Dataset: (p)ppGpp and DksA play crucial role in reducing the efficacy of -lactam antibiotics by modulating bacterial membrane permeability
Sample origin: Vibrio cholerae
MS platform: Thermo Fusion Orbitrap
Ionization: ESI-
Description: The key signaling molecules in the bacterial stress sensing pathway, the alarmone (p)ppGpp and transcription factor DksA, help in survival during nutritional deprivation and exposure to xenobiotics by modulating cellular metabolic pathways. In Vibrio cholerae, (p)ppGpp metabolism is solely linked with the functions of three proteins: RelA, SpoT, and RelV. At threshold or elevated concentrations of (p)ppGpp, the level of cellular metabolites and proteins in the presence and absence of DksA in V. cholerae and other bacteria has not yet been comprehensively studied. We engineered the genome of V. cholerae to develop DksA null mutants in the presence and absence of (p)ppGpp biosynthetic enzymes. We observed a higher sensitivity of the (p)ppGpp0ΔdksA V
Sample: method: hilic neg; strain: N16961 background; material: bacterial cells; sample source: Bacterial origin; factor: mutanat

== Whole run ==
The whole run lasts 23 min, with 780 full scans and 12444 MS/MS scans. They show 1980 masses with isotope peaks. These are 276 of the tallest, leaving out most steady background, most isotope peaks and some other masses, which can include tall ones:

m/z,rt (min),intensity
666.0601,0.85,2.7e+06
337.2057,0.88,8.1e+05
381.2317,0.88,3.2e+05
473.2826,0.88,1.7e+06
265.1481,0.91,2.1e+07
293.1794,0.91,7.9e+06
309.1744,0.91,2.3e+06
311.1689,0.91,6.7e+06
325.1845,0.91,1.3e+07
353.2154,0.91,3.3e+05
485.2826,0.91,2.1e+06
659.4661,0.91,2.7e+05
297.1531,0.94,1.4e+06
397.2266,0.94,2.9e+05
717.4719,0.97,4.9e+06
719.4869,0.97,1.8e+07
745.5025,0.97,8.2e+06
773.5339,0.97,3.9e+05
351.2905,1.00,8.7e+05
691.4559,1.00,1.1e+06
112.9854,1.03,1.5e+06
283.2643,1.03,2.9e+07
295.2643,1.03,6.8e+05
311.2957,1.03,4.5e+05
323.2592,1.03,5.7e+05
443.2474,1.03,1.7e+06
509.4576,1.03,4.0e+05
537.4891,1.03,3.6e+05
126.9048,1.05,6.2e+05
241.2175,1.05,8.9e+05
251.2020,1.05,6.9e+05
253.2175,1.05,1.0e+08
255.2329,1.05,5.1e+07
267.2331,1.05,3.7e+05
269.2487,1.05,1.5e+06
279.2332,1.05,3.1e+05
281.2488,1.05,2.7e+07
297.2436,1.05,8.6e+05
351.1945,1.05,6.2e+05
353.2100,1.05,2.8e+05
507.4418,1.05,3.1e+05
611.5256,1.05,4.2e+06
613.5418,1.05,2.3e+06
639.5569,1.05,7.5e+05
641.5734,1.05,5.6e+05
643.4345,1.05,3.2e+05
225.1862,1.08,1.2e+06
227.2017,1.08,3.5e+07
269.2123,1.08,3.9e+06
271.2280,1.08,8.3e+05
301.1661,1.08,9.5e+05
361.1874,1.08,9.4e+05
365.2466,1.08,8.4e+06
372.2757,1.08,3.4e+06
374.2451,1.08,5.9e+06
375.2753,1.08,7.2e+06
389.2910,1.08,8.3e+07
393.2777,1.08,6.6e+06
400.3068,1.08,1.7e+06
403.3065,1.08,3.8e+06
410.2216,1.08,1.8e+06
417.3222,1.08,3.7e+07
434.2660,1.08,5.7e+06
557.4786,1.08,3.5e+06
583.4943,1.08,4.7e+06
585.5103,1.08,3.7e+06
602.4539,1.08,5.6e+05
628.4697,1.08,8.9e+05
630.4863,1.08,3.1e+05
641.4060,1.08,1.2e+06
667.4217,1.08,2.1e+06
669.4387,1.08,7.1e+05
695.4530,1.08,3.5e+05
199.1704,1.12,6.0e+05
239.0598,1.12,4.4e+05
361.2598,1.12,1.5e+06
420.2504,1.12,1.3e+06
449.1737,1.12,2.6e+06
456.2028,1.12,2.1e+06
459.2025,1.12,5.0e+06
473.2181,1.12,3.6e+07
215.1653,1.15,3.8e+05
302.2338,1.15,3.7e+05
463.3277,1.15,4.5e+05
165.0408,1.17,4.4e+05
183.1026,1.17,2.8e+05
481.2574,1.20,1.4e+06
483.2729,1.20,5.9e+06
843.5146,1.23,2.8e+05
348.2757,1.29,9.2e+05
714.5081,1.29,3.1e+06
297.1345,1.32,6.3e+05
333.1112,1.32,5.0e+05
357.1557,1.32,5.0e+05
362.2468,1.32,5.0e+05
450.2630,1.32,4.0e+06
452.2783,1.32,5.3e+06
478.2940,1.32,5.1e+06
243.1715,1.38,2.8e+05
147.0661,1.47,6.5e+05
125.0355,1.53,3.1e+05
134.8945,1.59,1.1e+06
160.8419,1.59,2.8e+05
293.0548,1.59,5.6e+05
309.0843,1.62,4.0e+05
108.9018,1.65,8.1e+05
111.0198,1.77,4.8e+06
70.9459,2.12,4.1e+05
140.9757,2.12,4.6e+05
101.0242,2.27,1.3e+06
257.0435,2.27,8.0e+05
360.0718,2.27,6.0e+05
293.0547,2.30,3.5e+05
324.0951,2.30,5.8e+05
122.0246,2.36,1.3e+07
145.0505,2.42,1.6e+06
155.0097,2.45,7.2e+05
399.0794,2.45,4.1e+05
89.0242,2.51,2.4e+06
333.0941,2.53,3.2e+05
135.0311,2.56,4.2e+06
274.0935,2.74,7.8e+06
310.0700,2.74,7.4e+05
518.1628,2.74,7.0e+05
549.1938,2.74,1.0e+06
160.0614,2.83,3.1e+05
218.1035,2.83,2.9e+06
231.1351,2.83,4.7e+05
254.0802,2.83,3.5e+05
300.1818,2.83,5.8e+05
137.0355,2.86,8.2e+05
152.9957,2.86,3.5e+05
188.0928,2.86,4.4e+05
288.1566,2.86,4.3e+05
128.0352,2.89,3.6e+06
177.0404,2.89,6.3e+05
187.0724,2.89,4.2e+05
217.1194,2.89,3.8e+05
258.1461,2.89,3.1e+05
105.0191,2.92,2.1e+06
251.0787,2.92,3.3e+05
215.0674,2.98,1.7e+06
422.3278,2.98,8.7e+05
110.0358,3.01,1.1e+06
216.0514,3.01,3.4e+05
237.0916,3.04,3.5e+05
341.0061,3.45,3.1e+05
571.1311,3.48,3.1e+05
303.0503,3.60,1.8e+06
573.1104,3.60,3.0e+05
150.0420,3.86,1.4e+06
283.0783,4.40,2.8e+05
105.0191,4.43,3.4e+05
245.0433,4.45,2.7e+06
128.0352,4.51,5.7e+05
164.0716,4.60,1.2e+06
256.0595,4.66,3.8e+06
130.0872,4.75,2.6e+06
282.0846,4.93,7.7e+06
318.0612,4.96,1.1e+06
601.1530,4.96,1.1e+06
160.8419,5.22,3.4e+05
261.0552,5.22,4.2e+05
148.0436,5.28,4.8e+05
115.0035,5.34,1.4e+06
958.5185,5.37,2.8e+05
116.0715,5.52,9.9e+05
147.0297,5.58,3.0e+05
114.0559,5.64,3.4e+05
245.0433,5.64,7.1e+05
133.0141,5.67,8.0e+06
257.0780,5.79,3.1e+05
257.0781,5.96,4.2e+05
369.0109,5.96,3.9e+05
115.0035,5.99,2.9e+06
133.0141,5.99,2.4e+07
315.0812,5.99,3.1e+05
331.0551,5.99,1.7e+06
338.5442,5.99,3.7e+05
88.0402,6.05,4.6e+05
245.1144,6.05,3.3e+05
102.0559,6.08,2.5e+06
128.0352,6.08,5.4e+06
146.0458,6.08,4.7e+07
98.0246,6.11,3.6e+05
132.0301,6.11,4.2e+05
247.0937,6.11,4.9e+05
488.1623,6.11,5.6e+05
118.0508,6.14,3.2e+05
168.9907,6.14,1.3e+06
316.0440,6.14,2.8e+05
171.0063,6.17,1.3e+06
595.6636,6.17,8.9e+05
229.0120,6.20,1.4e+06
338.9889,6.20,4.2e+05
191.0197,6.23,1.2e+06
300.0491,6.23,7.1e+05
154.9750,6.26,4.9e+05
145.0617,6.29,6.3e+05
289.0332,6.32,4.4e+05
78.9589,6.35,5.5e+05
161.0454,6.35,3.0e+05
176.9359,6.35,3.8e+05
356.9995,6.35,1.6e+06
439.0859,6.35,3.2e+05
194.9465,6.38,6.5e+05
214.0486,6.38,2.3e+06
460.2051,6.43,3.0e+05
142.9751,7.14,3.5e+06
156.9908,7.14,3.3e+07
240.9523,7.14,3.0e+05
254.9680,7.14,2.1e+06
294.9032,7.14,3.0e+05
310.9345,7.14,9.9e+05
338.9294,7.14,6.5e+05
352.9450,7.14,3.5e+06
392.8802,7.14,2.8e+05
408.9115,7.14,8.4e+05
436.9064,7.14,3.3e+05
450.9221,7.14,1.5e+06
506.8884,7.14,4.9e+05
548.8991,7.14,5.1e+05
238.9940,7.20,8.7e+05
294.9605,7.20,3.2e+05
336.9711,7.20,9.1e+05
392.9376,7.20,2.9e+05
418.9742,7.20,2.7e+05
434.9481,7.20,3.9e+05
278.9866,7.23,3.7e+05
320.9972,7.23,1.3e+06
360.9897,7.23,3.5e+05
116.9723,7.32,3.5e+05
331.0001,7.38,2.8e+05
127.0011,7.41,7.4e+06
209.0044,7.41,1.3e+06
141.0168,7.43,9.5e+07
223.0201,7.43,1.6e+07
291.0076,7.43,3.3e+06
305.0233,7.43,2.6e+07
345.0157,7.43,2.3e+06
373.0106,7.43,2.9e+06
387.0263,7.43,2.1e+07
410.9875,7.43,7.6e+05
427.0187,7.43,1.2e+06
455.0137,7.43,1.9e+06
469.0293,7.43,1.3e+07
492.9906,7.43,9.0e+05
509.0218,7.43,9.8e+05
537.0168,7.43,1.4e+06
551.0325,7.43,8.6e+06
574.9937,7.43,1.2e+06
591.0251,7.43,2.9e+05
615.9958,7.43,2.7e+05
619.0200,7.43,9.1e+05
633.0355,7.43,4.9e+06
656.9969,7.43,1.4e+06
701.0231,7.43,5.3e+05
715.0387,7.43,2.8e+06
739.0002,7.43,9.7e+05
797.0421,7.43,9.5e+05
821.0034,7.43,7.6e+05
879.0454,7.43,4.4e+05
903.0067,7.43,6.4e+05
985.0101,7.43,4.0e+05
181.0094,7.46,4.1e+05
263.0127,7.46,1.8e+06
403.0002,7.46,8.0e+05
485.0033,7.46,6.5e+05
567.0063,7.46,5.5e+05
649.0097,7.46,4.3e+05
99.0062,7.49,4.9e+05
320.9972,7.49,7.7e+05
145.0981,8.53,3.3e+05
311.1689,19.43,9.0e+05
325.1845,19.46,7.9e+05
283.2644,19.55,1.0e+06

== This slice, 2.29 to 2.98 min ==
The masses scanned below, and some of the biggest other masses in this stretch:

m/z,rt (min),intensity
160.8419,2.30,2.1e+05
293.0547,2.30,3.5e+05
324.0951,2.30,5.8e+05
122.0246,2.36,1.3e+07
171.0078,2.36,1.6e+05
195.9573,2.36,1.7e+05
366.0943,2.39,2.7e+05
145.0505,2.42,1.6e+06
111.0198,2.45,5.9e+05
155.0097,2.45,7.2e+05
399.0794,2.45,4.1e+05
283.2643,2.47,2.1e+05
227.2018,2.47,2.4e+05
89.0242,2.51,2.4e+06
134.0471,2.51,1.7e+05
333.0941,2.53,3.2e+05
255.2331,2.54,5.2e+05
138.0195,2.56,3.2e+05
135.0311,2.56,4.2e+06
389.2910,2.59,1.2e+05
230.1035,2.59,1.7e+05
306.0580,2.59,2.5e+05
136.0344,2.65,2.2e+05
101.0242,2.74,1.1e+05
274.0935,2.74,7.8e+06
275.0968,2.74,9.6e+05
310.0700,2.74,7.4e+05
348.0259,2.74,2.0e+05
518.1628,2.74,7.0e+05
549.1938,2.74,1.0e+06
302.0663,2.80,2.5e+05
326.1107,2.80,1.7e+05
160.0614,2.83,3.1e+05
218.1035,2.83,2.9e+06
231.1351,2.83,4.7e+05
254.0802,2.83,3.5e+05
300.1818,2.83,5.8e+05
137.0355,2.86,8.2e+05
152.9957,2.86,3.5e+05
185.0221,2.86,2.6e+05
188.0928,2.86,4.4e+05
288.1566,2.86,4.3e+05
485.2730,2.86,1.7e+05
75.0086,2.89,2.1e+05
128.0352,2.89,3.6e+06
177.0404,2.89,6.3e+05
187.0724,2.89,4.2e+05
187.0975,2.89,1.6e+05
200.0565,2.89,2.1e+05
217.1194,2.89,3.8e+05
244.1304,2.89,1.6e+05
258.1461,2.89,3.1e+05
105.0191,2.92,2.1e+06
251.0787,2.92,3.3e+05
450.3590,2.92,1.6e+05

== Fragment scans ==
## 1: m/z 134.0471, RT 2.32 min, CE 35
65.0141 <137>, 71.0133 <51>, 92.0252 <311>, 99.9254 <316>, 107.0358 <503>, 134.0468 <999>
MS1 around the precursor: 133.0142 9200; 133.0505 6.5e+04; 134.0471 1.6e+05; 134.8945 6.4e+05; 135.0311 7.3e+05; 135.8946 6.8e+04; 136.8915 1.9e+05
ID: Likely Adenine, Nc1nc[nH]c2ncnc1-2 (C5H5N5, [M-H]-). Confidence 0.75.
Annotated peaks: m/z 65.0141 C3HN2- loss of C2H3N3; m/z 92.0252 C4H2N3- loss of CH2N2; m/z 107.0358 C4H3N4- loss of HCN; m/z 134.0468 C5H4N5- (precursor)
Candidates for C5H5N5 [M-H]-, with the chance of each: Adenine, Nc1nc[nH]c2ncnc1-2, p=0.75; something else, p=0.25

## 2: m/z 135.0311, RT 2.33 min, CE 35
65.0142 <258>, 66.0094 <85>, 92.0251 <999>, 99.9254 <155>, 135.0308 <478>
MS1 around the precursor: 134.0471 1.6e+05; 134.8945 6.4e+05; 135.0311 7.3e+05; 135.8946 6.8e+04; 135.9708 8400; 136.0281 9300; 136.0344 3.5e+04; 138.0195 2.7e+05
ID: C5H3N4O-; most likely C5H4N4O as [M-H]-. No structure assigned. Confidence 1.00. Likely class: Imidazopyrimidines.
Annotated peaks: m/z 65.0142 C3HN2- loss of C2H2N2O; m/z 92.0251 C4H2N3- loss of HNCO; m/z 135.0308 C5H3N4O- (precursor)
Candidates for C5H4N4O [M-H]-, with the chance of each: Hypoxanthine, Oc1ncnc2nc[nH]c12, p=0.26; Allopurinol, Oc1ncnc2n[nH]cc12, p=0.16; 2-Hydroxypurine, O=c1ncc2[nH]cnc2[nH]1, p=0.05; something else, p=0.53

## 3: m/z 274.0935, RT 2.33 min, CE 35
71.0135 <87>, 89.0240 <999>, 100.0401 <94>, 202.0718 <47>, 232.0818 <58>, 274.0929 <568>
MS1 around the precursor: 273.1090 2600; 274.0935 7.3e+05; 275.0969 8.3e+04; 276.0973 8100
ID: The ion is C11H16NO7-. Possibly formed in the source. Confidence 1.00.
Annotated peaks: m/z 71.0135 C3H3O2-; m/z 89.0240 C3H5O3-; m/z 100.0401 C4H6NO2-; m/z 202.0718 C8H12NO5- loss of C3H4O2; m/z 232.0818 C9H14NO6- loss of C2H2O; m/z 274.0929 C11H16NO7- (precursor)

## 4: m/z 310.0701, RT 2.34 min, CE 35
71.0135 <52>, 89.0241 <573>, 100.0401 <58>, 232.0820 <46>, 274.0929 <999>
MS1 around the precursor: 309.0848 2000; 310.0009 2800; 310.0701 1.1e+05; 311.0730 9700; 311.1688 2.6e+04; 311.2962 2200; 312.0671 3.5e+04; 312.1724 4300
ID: Comes out with scan 3, and the two masses fit one molecule, C11H17NO7, as [M-H]- there and [M+Cl]- here. So this ion is probably C11H17ClNO7-.
Annotated peaks: m/z 71.0135 C3H3O2-; m/z 89.0241 C3H5O3-; m/z 100.0401 C4H6NO2-; m/z 232.0820 C9H14NO6- loss of C2H3ClO; m/z 274.0929 C11H16NO7- loss of HCl
Candidates for C11H17NO7 [M+Cl]-, with the chance of each: CC(O)=NC1C2OCC(O2)C(O)C1OC(C)C(=O)O, p=0.48; CC(=O)NC1C2COC(O2)C(O)C1OC(C)C(=O)O, p=0.03; something else, p=0.49

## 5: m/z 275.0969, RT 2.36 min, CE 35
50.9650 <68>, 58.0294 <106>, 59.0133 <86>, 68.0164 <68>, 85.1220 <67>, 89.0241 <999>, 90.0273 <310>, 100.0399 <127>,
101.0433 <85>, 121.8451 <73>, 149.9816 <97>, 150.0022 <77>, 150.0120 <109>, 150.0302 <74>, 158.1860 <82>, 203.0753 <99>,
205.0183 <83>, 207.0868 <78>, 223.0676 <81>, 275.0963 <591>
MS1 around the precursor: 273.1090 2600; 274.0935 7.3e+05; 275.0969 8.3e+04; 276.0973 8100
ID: C11H16NO7-; most likely C11H17NO7 as [M-H]-. No structure assigned. What was isolated is the M+1 isotope of that ion. Confidence 0.92.

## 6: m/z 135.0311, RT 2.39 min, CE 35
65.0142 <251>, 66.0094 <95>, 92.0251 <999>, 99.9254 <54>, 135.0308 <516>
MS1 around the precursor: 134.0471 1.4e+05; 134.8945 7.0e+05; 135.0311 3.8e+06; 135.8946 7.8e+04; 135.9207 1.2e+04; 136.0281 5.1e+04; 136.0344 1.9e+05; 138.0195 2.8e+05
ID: The ion is C5H3N4O-. Confidence 1.00. Likely class: Imidazopyrimidines.
Annotated peaks: m/z 65.0142 C3HN2- loss of C2H2N2O; m/z 92.0251 C4H2N3- loss of HNCO; m/z 135.0308 C5H3N4O- (precursor)

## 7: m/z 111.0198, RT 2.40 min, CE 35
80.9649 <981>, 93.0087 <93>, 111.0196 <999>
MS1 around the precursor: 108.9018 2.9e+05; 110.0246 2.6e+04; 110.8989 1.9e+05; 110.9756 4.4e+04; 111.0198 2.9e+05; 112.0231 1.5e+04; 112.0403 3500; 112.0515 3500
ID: Best ion formula, uncertain: C4H3N2O2-. A better scan would help confirm this.

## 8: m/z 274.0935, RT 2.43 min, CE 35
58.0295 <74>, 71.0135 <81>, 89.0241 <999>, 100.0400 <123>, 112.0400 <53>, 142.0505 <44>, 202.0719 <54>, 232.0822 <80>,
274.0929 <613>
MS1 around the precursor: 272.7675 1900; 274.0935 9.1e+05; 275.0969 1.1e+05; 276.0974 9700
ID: Appears at about the same time as scan 4, and the two masses fit one molecule, C11H17NO7, as [M+Cl]- there and [M-H]- here. That would make the ion C11H16NO7-.
Annotated peaks: m/z 58.0295 C2H4NO-; m/z 71.0135 C3H3O2-; m/z 89.0241 C3H5O3-; m/z 100.0400 C4H6NO2-; m/z 112.0400 C5H6NO2-; m/z 142.0505 C6H8NO3-; m/z 202.0719 C8H12NO5- loss of C3H4O2; m/z 232.0822 C9H14NO6- loss of C2H2O; m/z 274.0929 C11H16NO7- (precursor)

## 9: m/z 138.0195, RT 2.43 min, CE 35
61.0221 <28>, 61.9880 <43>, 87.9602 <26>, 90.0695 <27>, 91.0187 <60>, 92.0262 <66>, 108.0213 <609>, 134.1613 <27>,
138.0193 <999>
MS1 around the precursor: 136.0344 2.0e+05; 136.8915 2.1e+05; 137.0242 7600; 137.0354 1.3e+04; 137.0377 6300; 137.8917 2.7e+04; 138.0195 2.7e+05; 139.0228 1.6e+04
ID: C6H4NO3-; most likely C6H5NO3 as [M-H]-. No structure assigned.

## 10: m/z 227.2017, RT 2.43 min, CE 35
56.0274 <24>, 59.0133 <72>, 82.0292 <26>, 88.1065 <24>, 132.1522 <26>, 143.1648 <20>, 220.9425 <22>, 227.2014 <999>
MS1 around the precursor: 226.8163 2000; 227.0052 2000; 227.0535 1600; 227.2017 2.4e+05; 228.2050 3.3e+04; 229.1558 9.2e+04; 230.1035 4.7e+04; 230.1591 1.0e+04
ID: The ion is C14H27O2-.

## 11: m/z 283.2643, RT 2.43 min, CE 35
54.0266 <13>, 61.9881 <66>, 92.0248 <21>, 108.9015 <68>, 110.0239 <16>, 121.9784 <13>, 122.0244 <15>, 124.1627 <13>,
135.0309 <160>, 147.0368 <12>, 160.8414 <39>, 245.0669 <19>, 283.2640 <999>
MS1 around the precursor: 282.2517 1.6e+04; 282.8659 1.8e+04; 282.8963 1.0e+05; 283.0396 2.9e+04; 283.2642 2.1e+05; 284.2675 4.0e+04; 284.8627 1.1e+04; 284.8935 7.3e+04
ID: Best ion formula, uncertain: C18H35O2-.

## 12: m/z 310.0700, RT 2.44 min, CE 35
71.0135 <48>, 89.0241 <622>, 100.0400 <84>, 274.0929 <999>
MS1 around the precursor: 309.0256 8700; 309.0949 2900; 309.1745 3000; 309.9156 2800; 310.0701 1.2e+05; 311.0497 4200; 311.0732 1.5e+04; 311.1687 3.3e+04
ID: Appears at about the same time as scan 3, and the two masses fit one molecule, C11H17NO7, as [M-H]- there and [M+Cl]- here. That would make the ion C11H17ClNO7-.
Annotated peaks: m/z 71.0135 C3H3O2-; m/z 89.0241 C3H5O3-; m/z 100.0400 C4H6NO2-; m/z 274.0929 C11H16NO7- loss of HCl
Candidates for C11H17NO7 [M+Cl]-, with the chance of each: CC(O)=NC1C2OCC(O2)C(O)C1OC(C)C(=O)O, p=0.48; CC(=O)NC1C2COC(O2)C(O)C1OC(C)C(=O)O, p=0.03; something else, p=0.49

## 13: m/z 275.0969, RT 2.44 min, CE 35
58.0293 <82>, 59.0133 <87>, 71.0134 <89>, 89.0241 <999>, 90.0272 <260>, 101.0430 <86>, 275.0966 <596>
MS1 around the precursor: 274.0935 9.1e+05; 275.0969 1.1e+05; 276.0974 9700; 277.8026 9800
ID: C11H16NO7-; most likely C11H17NO7 as [M-H]-. No structure assigned. What was isolated is the M+1 isotope of that ion. Confidence 0.92.

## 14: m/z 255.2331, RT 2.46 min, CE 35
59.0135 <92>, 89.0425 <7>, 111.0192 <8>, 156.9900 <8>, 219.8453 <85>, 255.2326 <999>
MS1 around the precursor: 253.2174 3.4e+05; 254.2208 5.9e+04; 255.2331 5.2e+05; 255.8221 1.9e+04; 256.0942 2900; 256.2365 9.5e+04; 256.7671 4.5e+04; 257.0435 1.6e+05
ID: C16H31O2-; most likely C16H32O2 as [M-H]-. No structure assigned. Confidence 0.72.
Annotated peaks: m/z 59.0135 C2H3O2-; m/z 255.2326 C16H31O2- (precursor)
Candidates for C16H32O2 [M-H]-, with the chance of each: Tetradecyl acetate, CCCCCCCCCCCCCCOC(C)=O, p=0.25; tetradecan-2-yl acetate, CCCCCCCCCCCCC(C)OC(C)=O, p=0.07; tetradecan-6-yl acetate, CCCCCCCCC(CCCCC)OC(C)=O, p=0.05; tetradecan-7-yl acetate, CCCCCCCC(CCCCCC)OC(C)=O, p=0.05; something else, p=0.58

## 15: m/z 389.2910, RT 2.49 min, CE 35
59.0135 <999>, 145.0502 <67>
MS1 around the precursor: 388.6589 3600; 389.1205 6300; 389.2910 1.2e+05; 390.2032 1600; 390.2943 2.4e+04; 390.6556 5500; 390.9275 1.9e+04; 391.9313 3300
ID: The ion is C21H41O6-. A better scan would help confirm this. Confidence 0.95.
Annotated peaks: m/z 59.0135 C2H3O2-; m/z 145.0502 C6H9O4-

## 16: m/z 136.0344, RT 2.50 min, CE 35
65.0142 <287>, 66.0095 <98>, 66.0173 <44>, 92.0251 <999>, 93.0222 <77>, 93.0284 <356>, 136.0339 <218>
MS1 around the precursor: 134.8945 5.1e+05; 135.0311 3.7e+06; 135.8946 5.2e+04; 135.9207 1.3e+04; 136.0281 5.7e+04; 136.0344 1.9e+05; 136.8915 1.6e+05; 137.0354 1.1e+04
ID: The ion is C5H3N4O-. Confidence 0.98. Likely class: Imidazopyrimidines. What was isolated is the M+1 isotope of that ion.

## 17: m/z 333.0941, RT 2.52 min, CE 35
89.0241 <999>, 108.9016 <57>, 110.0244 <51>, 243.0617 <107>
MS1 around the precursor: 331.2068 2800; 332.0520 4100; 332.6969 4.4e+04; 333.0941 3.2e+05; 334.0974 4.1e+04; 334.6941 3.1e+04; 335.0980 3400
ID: Best ion formula, uncertain: C12H17N2O9-. Confidence 0.60.
Annotated peaks: m/z 89.0241 C3H5O3-; m/z 110.0244 C5H4NO2-; m/z 243.0617 C9H11N2O6- loss of C3H6O3

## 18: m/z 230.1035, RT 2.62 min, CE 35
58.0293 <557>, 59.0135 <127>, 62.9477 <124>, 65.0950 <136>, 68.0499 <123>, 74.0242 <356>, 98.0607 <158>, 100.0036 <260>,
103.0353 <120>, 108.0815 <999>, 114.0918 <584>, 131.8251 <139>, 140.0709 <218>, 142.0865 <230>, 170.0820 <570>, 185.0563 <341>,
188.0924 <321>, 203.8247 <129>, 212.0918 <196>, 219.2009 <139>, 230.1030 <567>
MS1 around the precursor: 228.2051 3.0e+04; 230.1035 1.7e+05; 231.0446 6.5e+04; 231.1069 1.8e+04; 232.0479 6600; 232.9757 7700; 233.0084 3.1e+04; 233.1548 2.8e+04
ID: The ion is C10H16NO5-. Confidence 0.99. Likely class: Carboxylic acids and derivatives.
Annotated peaks: m/z 58.0293 C2H4NO-; m/z 59.0135 C2H3O2-; m/z 68.0499 C4H6N-; m/z 74.0242 C2H4NO2-; m/z 98.0607 C5H8NO-; m/z 100.0036 C3H2NO3-; m/z 108.0815 C7H10N-; m/z 114.0918 C6H12NO-; m/z 140.0709 C7H10NO2- loss of C3H6O3; m/z 142.0865 C7H12NO2- loss of C3H4O3; m/z 170.0820 C8H12NO3- loss of C2H4O2; m/z 188.0924 C8H14NO4- loss of C2H2O; m/z 212.0918 C10H14NO4- loss of H2O; m/z 230.1030 C10H16NO5- (precursor)

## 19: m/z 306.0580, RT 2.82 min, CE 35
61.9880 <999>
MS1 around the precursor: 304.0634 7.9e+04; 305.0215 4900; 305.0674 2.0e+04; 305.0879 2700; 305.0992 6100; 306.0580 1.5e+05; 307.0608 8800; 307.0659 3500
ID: Formula only (level 4): ion C9H12N3O9-; adduct uncertain.

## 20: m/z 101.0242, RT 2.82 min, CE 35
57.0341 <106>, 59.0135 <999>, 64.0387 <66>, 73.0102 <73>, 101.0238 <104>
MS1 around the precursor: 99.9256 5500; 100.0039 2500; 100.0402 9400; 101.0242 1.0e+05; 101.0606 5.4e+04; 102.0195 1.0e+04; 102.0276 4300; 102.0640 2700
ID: The ion is C4H5O3-. Confidence 0.95.
Annotated peaks: m/z 57.0341 C3H5O- loss of CO2; m/z 59.0135 C2H3O2- loss of C2H2O; m/z 101.0238 C4H5O3- (precursor)

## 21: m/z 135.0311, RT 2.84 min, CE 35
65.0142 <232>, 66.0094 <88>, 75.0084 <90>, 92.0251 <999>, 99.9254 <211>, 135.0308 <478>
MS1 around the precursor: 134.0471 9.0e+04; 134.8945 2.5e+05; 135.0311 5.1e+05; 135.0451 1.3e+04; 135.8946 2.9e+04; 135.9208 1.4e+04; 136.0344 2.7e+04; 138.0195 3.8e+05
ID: The ion is C5H3N4O-. Confidence 1.00. Likely class: Imidazopyrimidines.
Annotated peaks: m/z 65.0142 C3HN2- loss of C2H2N2O; m/z 92.0251 C4H2N3- loss of HNCO; m/z 135.0308 C5H3N4O- (precursor)

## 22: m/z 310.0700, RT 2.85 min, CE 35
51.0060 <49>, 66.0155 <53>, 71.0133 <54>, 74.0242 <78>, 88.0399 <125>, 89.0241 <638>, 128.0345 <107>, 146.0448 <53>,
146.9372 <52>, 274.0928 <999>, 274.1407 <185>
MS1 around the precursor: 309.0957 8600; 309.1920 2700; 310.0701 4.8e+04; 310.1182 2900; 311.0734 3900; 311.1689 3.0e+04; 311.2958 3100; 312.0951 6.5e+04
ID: This mass peaks at the same time as that of scan 3, and the two masses fit one molecule, C11H17NO7, as [M-H]- there and [M+Cl]- here. That would make the ion C11H17ClNO7-.
Annotated peaks: m/z 71.0133 C3H3O2-; m/z 74.0242 C2H4NO2-; m/z 88.0399 C3H6NO2-; m/z 89.0241 C3H5O3-; m/z 128.0345 C5H6NO3-; m/z 146.0448 C5H8NO4-; m/z 274.0928 C11H16NO7- loss of HCl

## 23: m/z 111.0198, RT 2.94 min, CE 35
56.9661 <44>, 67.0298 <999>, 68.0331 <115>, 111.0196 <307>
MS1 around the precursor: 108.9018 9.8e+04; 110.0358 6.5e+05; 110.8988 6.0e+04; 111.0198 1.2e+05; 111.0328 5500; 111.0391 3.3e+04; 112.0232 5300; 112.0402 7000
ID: C4H3N2O2-; most likely C4H4N2O2 as [M-H]-. No structure assigned. Confidence 0.95.
Annotated peaks: m/z 67.0298 C3H3N2- loss of CO2; m/z 111.0196 C4H3N2O2- (precursor)
Candidates for C4H4N2O2 [M-H]-, with the chance of each: Uracil, O=c1cc[nH]c(=O)[nH]1, p=0.26; 1H-pyrazole-5-carboxylic acid, O=C(O)c1cc[nH]n1, p=0.06; 3H-imidazole-4-carboxylic acid, O=C(O)c1c[nH]cn1, p=0.06; something else, p=0.62

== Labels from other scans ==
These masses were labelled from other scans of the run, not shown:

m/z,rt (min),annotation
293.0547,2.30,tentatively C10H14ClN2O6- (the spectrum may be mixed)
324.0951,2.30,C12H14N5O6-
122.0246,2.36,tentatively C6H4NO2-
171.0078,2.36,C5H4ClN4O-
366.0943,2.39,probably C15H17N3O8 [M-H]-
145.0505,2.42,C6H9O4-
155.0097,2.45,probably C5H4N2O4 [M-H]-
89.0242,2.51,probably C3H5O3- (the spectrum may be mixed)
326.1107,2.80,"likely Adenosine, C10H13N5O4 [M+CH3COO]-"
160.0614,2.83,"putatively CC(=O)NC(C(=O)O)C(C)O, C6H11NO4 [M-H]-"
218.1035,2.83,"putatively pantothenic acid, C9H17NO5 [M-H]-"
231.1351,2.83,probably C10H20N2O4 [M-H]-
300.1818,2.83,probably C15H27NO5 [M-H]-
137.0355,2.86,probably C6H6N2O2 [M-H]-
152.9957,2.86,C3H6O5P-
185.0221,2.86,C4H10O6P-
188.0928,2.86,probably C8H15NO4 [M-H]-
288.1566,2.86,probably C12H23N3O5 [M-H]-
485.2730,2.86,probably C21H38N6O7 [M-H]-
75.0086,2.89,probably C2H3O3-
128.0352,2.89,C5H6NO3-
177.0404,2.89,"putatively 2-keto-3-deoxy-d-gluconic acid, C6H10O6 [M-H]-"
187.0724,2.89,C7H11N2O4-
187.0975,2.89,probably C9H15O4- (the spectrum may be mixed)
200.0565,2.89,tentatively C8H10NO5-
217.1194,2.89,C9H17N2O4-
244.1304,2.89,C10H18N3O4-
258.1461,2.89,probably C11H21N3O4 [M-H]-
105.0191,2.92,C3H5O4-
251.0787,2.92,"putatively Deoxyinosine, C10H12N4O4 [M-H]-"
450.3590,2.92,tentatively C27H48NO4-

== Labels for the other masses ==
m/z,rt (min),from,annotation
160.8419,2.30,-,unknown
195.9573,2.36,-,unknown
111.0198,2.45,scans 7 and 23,probably C4H4N2O2 [M-H]-
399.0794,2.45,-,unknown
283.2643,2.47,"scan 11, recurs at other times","tentatively C18H35O2- (perhaps background, or a peak's tail)"
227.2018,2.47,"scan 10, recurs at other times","probably C14H27O2- (perhaps background, or a peak's tail)"
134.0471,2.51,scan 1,"likely Adenine, C5H5N5 [M-H]-"
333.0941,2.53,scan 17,tentatively C12H17N2O9-
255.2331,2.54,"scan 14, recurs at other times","probably C16H32O2 [M-H]- (perhaps background, or a peak's tail)"
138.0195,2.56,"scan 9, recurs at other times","probably C6H5NO3 [M-H]- (perhaps background, or a peak's tail)"
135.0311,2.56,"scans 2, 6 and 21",probably C5H4N4O [M-H]-
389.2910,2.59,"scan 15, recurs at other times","probably C21H41O6- (perhaps background, or a peak's tail)"
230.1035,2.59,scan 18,C10H16NO5-
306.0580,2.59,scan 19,C9H12N3O9-
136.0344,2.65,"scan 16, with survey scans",probably an isotope peak of 135.0311
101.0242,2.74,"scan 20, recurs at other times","C4H5O3- (perhaps background, or a peak's tail)"
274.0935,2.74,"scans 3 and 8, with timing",probably [M-H]- of the molecule that gives 310.0700 (C11H17NO7)
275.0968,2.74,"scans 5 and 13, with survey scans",probably an isotope peak of 274.0935
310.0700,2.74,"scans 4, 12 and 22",probably C11H17NO7 [M+Cl]-
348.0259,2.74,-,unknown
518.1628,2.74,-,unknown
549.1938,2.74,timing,probably [2M-H]- of the molecule that gives 310.0700 (C11H17NO7)
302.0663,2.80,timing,probably [M+Cl]- of the molecule that gives 326.1107 (likely Adenosine)
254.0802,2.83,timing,probably [M+Cl]- of the molecule that gives 218.1035 (putatively pantothenic acid)

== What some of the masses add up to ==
- At 2.74 min, 3 masses probably come from one molecule, C11H17NO7: 310.0700 [M+Cl]-, 274.0935 [M-H]- and 549.1938 [2M-H]-.
- At 2.80 min, 2 masses probably come from one molecule, likely Adenosine (C10H13N5O4): 326.1107 [M+CH3COO]- and 302.0663 [M+Cl]-.
- At 2.83 min, 2 masses probably come from one molecule, putatively pantothenic acid (C9H17NO5): 218.1035 [M-H]- and 254.0802 [M+Cl]-.